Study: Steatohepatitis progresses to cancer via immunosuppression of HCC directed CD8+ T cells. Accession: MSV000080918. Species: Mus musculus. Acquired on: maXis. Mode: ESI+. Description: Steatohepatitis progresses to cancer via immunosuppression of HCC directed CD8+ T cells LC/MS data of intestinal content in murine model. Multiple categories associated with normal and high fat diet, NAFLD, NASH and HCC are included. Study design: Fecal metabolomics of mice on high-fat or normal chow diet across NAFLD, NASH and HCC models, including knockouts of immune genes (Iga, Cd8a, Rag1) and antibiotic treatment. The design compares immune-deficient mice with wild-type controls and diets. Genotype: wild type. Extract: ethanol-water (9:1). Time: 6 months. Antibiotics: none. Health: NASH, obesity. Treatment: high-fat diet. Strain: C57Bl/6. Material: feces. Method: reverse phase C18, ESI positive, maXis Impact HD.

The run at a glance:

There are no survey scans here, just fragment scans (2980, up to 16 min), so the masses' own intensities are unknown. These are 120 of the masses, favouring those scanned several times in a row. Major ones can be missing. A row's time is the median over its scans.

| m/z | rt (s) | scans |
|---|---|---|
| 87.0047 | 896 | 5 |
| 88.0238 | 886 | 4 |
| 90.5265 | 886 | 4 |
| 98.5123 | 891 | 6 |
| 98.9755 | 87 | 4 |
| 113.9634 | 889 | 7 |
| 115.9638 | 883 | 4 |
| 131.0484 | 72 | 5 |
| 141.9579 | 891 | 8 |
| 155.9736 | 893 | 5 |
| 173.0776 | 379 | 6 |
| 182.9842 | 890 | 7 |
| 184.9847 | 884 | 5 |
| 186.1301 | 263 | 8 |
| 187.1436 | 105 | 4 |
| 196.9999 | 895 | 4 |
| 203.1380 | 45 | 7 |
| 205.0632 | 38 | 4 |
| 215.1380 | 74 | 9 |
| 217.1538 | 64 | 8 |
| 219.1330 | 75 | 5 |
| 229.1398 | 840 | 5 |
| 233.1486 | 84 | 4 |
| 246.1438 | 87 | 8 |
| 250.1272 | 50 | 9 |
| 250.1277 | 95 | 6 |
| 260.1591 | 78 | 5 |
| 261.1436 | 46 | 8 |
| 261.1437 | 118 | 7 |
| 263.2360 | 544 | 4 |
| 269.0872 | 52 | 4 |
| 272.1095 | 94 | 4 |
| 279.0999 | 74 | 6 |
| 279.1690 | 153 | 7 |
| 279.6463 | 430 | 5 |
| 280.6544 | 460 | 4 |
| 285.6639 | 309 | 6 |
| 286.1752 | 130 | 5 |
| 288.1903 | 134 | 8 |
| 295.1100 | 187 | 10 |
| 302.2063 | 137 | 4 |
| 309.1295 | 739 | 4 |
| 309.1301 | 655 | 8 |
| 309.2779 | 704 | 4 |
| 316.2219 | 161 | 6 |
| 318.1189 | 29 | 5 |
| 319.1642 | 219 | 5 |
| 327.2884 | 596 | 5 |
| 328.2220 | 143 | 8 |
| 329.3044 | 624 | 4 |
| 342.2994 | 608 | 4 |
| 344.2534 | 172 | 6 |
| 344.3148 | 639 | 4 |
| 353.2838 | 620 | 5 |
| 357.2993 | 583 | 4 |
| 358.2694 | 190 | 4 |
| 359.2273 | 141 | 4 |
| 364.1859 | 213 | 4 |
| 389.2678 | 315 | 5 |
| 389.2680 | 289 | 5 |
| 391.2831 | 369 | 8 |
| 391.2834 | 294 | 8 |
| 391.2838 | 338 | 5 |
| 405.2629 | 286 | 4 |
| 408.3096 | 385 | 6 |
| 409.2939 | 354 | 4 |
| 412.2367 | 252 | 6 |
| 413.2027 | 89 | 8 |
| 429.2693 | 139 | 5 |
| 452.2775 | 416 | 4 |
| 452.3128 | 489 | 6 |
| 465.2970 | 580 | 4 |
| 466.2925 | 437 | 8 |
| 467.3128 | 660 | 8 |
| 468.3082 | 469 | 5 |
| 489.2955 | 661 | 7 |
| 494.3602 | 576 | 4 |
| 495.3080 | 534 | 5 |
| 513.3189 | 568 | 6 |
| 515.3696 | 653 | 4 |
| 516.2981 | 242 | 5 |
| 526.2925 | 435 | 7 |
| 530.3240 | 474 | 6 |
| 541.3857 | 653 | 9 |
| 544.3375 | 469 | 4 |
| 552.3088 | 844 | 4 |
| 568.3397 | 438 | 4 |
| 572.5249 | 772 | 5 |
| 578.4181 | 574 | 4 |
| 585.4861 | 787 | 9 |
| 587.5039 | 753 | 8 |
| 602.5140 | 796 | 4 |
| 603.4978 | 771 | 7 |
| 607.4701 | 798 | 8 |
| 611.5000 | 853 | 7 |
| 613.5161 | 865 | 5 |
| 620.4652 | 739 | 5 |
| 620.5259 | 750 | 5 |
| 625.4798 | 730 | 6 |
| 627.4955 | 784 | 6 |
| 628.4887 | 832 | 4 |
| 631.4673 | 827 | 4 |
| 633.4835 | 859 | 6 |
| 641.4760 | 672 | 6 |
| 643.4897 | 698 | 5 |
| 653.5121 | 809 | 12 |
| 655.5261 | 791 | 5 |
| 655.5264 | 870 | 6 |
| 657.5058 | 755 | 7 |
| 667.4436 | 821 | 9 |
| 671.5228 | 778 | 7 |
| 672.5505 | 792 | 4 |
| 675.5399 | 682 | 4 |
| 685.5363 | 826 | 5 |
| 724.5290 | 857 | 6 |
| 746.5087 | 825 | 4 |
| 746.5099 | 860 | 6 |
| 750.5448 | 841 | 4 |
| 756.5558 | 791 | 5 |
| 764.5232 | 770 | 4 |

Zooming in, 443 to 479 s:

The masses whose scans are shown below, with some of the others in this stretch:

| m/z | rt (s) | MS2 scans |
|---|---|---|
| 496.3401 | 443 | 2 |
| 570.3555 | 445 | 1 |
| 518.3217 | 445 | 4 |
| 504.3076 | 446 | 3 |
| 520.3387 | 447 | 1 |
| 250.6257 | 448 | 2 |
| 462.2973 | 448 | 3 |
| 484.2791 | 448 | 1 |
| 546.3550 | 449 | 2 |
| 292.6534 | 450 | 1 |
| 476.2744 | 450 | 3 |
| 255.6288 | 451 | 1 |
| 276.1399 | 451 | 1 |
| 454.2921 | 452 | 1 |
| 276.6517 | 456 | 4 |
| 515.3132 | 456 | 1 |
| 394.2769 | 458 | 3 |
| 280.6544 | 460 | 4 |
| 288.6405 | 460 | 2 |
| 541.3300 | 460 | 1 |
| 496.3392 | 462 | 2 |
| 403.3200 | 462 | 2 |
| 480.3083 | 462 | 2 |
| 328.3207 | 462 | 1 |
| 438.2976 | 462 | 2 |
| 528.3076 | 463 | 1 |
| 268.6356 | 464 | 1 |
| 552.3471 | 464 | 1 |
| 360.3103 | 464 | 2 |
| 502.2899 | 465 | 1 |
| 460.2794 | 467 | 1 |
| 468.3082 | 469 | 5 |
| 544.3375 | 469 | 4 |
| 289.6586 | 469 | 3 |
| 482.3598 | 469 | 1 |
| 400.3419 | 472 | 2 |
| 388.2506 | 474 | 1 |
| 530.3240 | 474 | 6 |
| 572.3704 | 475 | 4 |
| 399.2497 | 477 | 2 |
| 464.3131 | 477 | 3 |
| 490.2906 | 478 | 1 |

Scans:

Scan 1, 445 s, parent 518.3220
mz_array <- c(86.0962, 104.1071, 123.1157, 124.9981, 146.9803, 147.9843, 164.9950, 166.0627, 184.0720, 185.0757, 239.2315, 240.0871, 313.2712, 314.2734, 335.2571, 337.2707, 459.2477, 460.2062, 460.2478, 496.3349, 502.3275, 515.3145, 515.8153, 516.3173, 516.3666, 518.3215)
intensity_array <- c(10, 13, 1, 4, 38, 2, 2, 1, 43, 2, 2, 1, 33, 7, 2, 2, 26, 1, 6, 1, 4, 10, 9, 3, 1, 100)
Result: Ion formula C24H50NNaO7P+; adduct and structure open. Confidence 1.00. Likely class: Glycerophospholipids.
Assigned peaks:
- 86.0962 = C5H12N+
- 104.1071 = C5H14NO+
- 146.9803 = C2H5NaO4P+
- 313.2712 = C19H37O3+
- 459.2477 = C21H41NaO7P+ loss of C3H9N

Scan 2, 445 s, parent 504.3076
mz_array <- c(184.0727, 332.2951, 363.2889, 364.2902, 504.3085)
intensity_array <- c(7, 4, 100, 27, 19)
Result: Ion formula C25H47NO7P+; adduct and structure open. Confidence 1.00. Likely class: Glycerophospholipids.
Assigned peaks:
- 184.0727 = C5H15NO4P+
- 363.2889 = C23H39O3+ loss of C2H8NO4P

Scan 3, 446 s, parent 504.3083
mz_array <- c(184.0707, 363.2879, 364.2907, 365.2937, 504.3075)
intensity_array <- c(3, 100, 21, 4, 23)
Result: lysophosphatidylethanolamine; LPE 20:3; C25H46NO7P; [M+H]+. Double-bond position and branching are not determined.
Assigned peaks:
- 363.2879 = C23H39O3+ loss of C2H8NO4P
- 504.3075 = C25H47NO7P+ precursor

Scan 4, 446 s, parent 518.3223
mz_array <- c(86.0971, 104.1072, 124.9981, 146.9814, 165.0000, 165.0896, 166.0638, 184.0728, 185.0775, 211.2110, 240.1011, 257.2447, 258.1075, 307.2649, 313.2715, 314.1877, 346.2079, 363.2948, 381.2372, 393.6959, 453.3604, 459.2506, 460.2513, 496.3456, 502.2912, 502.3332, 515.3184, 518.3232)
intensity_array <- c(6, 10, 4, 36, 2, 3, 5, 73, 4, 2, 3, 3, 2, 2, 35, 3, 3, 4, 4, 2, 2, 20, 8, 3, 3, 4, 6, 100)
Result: Ion formula C24H50NNaO7P+; adduct and structure open. Confidence 1.00. Likely class: Glycerophospholipids.
Assigned peaks:
- 86.0971 = C5H12N+
- 104.1072 = C5H14NO+
- 146.9814 = C2H5NaO4P+
- 257.2447 = C16H33O2+
- 313.2715 = C19H37O3+
- 459.2506 = C21H41NaO7P+ loss of C3H9N
- 518.3232 = C24H50NNaO7P+ precursor

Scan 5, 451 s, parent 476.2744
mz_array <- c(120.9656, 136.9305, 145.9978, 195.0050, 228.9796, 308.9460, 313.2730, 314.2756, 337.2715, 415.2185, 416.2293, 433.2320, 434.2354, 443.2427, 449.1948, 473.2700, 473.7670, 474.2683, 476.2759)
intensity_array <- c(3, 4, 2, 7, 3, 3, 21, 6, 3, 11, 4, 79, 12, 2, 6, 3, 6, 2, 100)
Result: C21H44NO7P, [M+Na]+: LPE 16:0 or an isomer (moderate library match).
Assigned peaks:
- 145.9978 = C2H6NNaO3P+
- 313.2730 = C19H37O3+ loss of C2H7NNaO4P
- 415.2185 = C19H37NaO6P+ loss of C2H7NO
- 433.2320 = C19H39NaO7P+ loss of C2H5N
- 476.2759 = C21H44NNaO7P+ precursor

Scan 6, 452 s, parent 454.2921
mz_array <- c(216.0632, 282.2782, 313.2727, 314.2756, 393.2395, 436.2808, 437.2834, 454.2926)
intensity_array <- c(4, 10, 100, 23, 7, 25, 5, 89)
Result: Comes out with scan 5, and together they fit one molecule, C21H44NO7P, as [M+Na]+ there and [M+H]+ here. Lipid: LPE 16:0 (C21H44NO7P, [M+H]+). Branching and the place of the chain on the backbone are not determined.
Assigned peaks:
- 282.2782 = C18H36NO+ loss of C3H9O6P
- 313.2727 = C19H37O3+ loss of C2H8NO4P
- 393.2395 = C19H38O6P+ loss of C2H7NO
- 436.2808 = C21H43NO6P+ loss of H2O
- 454.2926 = C21H45NO7P+ precursor

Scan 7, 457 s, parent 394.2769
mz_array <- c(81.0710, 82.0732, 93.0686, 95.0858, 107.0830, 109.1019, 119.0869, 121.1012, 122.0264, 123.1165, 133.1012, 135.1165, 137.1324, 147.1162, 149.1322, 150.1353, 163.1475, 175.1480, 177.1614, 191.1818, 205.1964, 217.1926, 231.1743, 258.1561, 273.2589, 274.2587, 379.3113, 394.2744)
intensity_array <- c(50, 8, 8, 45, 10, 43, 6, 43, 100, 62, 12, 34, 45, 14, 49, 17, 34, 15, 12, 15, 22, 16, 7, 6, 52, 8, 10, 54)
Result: Likely formula C23H39NO2S ([M+H]+, ion C23H40NO2S+). Confidence 0.98. Likely class: Prenol lipids.
Assigned peaks:
- 81.0710 = C6H9+
- 93.0686 = C7H9+
- 95.0858 = C7H11+
- 109.1019 = C8H13+
- 121.1012 = C9H13+
- 122.0264 = C3H8NO2S+
- 123.1165 = C9H15+
- 133.1012 = C10H13+
- 135.1165 = C10H15+
- 137.1324 = C10H17+
- 147.1162 = C11H15+
- 149.1322 = C11H17+
- 163.1475 = C12H19+
- 175.1480 = C13H19+
- 217.1926 = C16H25+ loss of C7H15NO2S
- 231.1743 = C16H23O+ loss of C7H17NOS
- 394.2744 = C23H40NO2S+ precursor
Possible structures for C23H39NO2S [M+H]+ (probability):
- S-geranylgeranyl-cysteine, CC(C)=CCCC(C)=CCCC(C)=CCCC(C)=CCSCC(N)C(=O)O 45%
- CC(C)=CCCC(C)=CCC(C=C(C)CCC=C(C)C)SCC(N)C(=O)O 6%
- CC(C)=CCCC(C)=CCCC(C)=CCCC(C)=CCNC(CS)C(=O)O 6%
- other 43%

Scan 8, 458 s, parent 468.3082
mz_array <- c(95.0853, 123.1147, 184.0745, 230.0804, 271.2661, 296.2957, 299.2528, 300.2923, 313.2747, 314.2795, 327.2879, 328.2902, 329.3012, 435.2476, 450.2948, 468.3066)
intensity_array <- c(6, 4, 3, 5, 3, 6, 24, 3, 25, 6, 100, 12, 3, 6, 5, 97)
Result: Level 3: LPE 17:0 | C22H46NO7P | [M+H]+.
Assigned peaks:
- 95.0853 = C7H11+
- 296.2957 = C19H38NO+ loss of C3H9O6P
- 313.2747 = C19H37O3+ loss of C3H10NO4P
- 327.2879 = C20H39O3+ loss of C2H8NO4P
- 450.2948 = C22H45NO6P+ loss of H2O
- 468.3066 = C22H47NO7P+ precursor

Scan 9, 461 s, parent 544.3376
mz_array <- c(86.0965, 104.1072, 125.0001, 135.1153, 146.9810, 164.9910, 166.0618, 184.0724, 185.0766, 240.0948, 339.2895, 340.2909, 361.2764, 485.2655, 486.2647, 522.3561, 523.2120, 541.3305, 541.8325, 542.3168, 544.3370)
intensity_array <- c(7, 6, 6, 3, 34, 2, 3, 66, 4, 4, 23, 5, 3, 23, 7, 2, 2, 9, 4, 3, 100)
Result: Ion formula C26H52NNaO7P+; adduct and structure open. Confidence 0.95. Likely class: Glycerophospholipids.
Assigned peaks:
- 86.0965 = C5H12N+
- 104.1072 = C5H14NO+
- 146.9810 = C2H5NaO4P+
- 339.2895 = C21H39O3+
- 485.2655 = C23H43NaO7P+ loss of C3H9N
- 544.3370 = C26H52NNaO7P+ precursor

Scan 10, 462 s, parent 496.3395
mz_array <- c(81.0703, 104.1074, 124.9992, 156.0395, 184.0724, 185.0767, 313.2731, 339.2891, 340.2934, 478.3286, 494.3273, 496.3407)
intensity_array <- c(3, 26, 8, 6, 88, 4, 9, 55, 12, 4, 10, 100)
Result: LPC 16:0, C24H50NO7P, [M+H]+; lysophosphatidylcholine by its class-specific fragments. Branching and the place of the chain on the backbone are not determined.
Assigned peaks:
- 104.1074 = C5H14NO+
- 124.9992 = C2H6O4P+
- 184.0724 = C5H15NO4P+
- 313.2731 = C19H37O3+ loss of C5H14NO4P
- 339.2891 = C21H39O3+
- 478.3286 = C24H49NO6P+ loss of H2O
- 496.3407 = C24H51NO7P+ precursor

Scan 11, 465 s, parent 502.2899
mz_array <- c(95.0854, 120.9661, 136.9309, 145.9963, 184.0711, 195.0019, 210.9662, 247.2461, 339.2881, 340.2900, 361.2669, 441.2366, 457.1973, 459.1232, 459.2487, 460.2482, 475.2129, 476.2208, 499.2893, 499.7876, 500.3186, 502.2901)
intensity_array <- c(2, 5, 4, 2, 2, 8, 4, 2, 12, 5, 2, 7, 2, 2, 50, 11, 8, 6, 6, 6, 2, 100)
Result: Likely formula C23H46NO7P ([M+Na]+, ion C23H46NNaO7P+). Confidence 0.97. Likely class: Glycerophospholipids.
Assigned peaks:
- 195.0019 = C3H9NaO6P+
- 361.2669 = C21H38NaO3+ loss of C2H8NO4P
- 441.2366 = C21H39NaO6P+ loss of C2H7NO
- 459.2487 = C21H41NaO7P+ loss of C2H5N
- 502.2901 = C23H46NNaO7P+ precursor

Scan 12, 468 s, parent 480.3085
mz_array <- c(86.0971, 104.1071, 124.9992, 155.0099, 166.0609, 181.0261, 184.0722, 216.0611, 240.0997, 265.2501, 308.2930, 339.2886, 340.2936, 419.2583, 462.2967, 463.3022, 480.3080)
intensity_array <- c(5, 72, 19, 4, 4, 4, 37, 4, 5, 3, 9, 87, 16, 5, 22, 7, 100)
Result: Appears at about the same time as scan 11, and the two masses fit one molecule, C23H46NO7P, as [M+Na]+ there and [M+H]+ here. That would make the ion C23H47NO7P+.
Assigned peaks:
- 86.0971 = C5H12N+
- 104.1071 = C5H14NO+
- 124.9992 = C2H6O4P+
- 155.0099 = C3H8O5P+
- 166.0609 = C5H13NO3P+
- 181.0261 = C5H10O5P+
- 184.0722 = C5H15NO4P+
- 216.0611 = C5H15NO6P+
- 308.2930 = C20H38NO+ loss of C3H9O6P
- 339.2886 = C21H39O3+ loss of C2H8NO4P
- 462.2967 = C23H45NO6P+ loss of H2O
- 480.3080 = C23H47NO7P+ precursor

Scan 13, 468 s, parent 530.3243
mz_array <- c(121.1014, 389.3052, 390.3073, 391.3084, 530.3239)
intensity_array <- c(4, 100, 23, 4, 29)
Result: Level 3: LPE 22:4 | C27H48NO7P | [M+H]+.
Assigned peaks:
- 389.3052 = C25H41O3+ loss of C2H8NO4P
- 530.3239 = C27H49NO7P+ precursor

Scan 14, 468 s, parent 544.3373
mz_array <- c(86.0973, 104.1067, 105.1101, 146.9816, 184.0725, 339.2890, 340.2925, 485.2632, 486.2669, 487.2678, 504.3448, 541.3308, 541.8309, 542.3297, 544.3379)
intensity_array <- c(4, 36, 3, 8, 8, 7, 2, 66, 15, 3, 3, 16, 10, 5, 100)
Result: Tentative: LPC 18:1 (C26H52NO7P, [M+Na]+). Double-bond position and branching are not determined. Belongs to lysophosphatidylcholine.
Assigned peaks:
- 86.0973 = C5H12N+
- 104.1067 = C5H14NO+
- 146.9816 = C2H5NaO4P+
- 485.2632 = C23H43NaO7P+ loss of C3H9N
- 544.3379 = C26H52NNaO7P+ precursor

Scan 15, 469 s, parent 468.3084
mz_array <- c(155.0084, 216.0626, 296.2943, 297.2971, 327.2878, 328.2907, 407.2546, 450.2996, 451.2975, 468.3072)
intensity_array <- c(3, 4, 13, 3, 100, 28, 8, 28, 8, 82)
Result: Fragments are those of a lysophosphatidylethanolamine. Mass fits LPE 17:0, C22H46NO7P, as [M+H]+. The spectrum gives chain length, not branching or attachment site.
Assigned peaks:
- 296.2943 = C19H38NO+ loss of C3H9O6P
- 327.2878 = C20H39O3+ loss of C2H8NO4P
- 407.2546 = C20H40O6P+ loss of C2H7NO
- 450.2996 = C22H45NO6P+ loss of H2O
- 468.3072 = C22H47NO7P+ precursor

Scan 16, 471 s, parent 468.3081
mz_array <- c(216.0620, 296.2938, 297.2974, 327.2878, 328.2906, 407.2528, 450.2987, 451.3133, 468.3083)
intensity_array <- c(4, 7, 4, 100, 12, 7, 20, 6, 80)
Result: LPE 17:0, C22H46NO7P, [M+H]+; lysophosphatidylethanolamine by its class-specific fragments. Branching and the place of the chain on the backbone are not determined.
Assigned peaks:
- 216.0620 = C5H15NO6P+
- 296.2938 = C19H38NO+ loss of C3H9O6P
- 327.2878 = C20H39O3+ loss of C2H8NO4P
- 407.2528 = C20H40O6P+ loss of C2H7NO
- 450.2987 = C22H45NO6P+ loss of H2O
- 468.3083 = C22H47NO7P+ precursor

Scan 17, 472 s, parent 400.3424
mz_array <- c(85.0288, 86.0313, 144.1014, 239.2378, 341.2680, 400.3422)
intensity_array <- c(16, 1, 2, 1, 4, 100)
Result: CAR 16:0, C23H45NO4, [M+H]+; acylcarnitine by its class-specific fragments.
Assigned peaks:
- 85.0288 = C4H5O2+
- 144.1014 = C7H14NO2+
- 239.2378 = C16H31O+ loss of C7H15NO3
- 341.2680 = C20H37O4+ loss of C3H9N
- 400.3422 = C23H46NO4+ precursor

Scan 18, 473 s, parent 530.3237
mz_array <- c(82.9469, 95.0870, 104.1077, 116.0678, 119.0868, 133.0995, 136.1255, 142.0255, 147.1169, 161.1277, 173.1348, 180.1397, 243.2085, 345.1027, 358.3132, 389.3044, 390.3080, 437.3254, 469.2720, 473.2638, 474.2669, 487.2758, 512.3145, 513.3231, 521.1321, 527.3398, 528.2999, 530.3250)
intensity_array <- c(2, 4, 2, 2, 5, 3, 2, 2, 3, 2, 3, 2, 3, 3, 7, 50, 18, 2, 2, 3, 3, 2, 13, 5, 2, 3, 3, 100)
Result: LPE 22:4, C27H48NO7P, [M+H]+; lysophosphatidylethanolamine by its class-specific fragments. Double-bond position and branching are not determined.
Assigned peaks:
- 133.0995 = C10H13+
- 142.0255 = C2H9NO4P+
- 147.1169 = C11H15+
- 243.2085 = C18H27+
- 389.3044 = C25H41O3+ loss of C2H8NO4P
- 469.2720 = C25H42O6P+ loss of C2H7NO
- 473.2638 = C24H42O7P+ loss of C3H7N
- 512.3145 = C27H47NO6P+ loss of H2O
- 530.3250 = C27H49NO7P+ precursor

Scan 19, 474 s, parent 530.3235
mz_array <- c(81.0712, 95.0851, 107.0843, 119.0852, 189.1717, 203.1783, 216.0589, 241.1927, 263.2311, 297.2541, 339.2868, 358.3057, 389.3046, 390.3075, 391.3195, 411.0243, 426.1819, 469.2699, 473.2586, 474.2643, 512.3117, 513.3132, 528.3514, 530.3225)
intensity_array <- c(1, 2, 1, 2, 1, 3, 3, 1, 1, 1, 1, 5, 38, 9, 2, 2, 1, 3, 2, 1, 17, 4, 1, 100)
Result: Level 3: LPE 22:4 | C27H48NO7P | [M+H]+.
Assigned peaks:
- 95.0851 = C7H11+
- 119.0852 = C9H11+
- 203.1783 = C15H23+
- 389.3046 = C25H41O3+ loss of C2H8NO4P
- 391.3195 = C25H43O3+ loss of C2H6NO4P
- 469.2699 = C25H42O6P+ loss of C2H7NO
- 512.3117 = C27H47NO6P+ loss of H2O
- 530.3225 = C27H49NO7P+ precursor

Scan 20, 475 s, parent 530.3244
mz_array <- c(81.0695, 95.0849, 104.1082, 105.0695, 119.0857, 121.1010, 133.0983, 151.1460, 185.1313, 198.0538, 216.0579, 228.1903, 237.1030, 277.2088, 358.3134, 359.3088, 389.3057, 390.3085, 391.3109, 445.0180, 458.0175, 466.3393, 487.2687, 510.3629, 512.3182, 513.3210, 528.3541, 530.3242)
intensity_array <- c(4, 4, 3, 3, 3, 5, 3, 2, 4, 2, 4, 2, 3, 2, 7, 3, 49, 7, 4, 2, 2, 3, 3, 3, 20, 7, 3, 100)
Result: lysophosphatidylethanolamine; LPE 22:4; C27H48NO7P; [M+H]+. The chain is known only by its carbons and double bonds.
Assigned peaks:
- 81.0695 = C6H9+
- 95.0849 = C7H11+
- 105.0695 = C8H9+
- 119.0857 = C9H11+
- 121.1010 = C9H13+
- 185.1313 = C14H17+
- 198.0538 = C12H8NO2+
- 389.3057 = C25H41O3+ loss of C2H8NO4P
- 530.3242 = C27H49NO7P+ precursor

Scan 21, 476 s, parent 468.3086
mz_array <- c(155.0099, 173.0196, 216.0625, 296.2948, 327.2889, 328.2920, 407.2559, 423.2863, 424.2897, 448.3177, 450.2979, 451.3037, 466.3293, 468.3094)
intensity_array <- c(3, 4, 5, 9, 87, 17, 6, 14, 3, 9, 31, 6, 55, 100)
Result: [M+H]+ of LPE 17:0, C22H46NO7P (rule-based lipid annotation).
Assigned peaks:
- 173.0196 = C3H10O6P+
- 216.0625 = C5H15NO6P+
- 296.2948 = C19H38NO+ loss of C3H9O6P
- 327.2889 = C20H39O3+ loss of C2H8NO4P
- 407.2559 = C20H40O6P+ loss of C2H7NO
- 423.2863 = C21H44O6P+ loss of CH3NO
- 450.2979 = C22H45NO6P+ loss of H2O
- 468.3094 = C22H47NO7P+ precursor

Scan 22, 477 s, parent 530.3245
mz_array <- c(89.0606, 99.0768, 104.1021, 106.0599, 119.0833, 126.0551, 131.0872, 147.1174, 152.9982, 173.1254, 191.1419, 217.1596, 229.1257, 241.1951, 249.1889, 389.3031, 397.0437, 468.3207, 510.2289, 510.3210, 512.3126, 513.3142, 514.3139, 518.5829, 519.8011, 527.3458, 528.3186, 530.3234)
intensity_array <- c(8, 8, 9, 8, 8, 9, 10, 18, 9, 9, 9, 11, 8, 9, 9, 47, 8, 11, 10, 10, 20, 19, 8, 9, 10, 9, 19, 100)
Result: lysophosphatidylethanolamine; LPE 22:4; C27H48NO7P; [M+H]+. The chain is known only by its carbons and double bonds.
Assigned peaks:
- 126.0551 = C6H8NO2+
- 147.1174 = C11H15+
- 191.1419 = C13H19O+
- 217.1596 = C15H21O+
- 241.1951 = C18H25+
- 389.3031 = C25H41O3+ loss of C2H8NO4P
- 468.3207 = C26H47NO4P+ loss of CH2O3
- 512.3126 = C27H47NO6P+ loss of H2O
- 530.3234 = C27H49NO7P+ precursor

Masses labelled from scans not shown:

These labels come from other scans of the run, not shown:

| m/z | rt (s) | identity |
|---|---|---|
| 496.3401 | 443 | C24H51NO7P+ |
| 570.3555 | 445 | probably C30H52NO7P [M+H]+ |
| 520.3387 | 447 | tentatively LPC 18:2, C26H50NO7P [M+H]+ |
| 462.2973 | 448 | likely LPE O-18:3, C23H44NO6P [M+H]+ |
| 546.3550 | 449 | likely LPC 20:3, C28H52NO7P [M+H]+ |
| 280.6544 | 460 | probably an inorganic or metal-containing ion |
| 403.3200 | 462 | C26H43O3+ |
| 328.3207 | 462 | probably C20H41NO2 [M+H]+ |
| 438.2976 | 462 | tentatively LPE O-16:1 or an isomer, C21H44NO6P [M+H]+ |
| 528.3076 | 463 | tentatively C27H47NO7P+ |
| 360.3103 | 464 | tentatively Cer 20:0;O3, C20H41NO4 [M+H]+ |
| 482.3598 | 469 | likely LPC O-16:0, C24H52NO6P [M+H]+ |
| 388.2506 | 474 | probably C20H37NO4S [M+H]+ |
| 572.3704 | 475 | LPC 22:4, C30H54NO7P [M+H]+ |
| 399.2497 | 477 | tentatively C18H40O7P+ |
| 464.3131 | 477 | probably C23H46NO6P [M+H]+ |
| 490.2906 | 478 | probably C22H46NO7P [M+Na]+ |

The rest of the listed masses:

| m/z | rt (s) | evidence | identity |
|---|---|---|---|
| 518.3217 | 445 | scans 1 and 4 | C24H50NNaO7P+ |
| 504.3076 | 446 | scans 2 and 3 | LPE 20:3, C25H46NO7P [M+H]+ |
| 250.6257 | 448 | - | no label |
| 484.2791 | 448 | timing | probably [M+Na]+ of the molecule that gives 462.2973 (likely LPE O-18:3) |
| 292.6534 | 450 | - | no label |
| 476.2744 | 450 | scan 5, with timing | probably [M+Na]+ of the molecule that gives 454.2921 (LPE 16:0) |
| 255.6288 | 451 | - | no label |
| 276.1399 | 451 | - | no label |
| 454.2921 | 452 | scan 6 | LPE 16:0, C21H44NO7P [M+H]+ |
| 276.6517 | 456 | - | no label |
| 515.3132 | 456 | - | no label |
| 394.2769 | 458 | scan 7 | probably C23H39NO2S [M+H]+ |
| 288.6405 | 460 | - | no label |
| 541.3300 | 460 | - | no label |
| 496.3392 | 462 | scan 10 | LPC 16:0, C24H50NO7P [M+H]+ |
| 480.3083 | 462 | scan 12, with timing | probably [M+H]+ of the molecule that gives 502.2899 (C23H46NO7P) |
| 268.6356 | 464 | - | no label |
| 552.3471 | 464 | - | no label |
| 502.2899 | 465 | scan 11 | probably C23H46NO7P [M+Na]+ |
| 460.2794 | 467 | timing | probably [M+Na]+ of the molecule that gives 438.2976 (tentatively LPE O-16:1 or an isomer) |
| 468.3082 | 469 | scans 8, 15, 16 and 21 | LPE 17:0, C22H46NO7P [M+H]+ |
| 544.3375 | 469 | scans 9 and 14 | tentatively LPC 18:1 or an isomer, C26H52NO7P [M+Na]+ |
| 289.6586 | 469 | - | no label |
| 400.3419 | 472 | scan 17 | CAR 16:0, C23H45NO4 [M+H]+ |
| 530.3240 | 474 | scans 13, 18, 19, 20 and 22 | LPE 22:4, C27H48NO7P [M+H]+ |

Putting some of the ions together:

- At 448 s, 2 masses probably come from one molecule, likely LPE O-18:3 (C23H44NO6P): 462.2973 [M+H]+ and 484.2791 [M+Na]+.
- At 452 s, 2 masses probably come from one molecule, LPE 16:0 (C21H44NO7P): 454.2921 [M+H]+ and 476.2744 [M+Na]+.
- At 462 s, 2 masses probably come from one molecule, tentatively LPE O-16:1 or an isomer (C21H44NO6P): 438.2976 [M+H]+ and 460.2794 [M+Na]+.
- At 465 s, 2 masses probably come from one molecule, C23H46NO7P: 502.2899 [M+Na]+ and 480.3083 [M+H]+.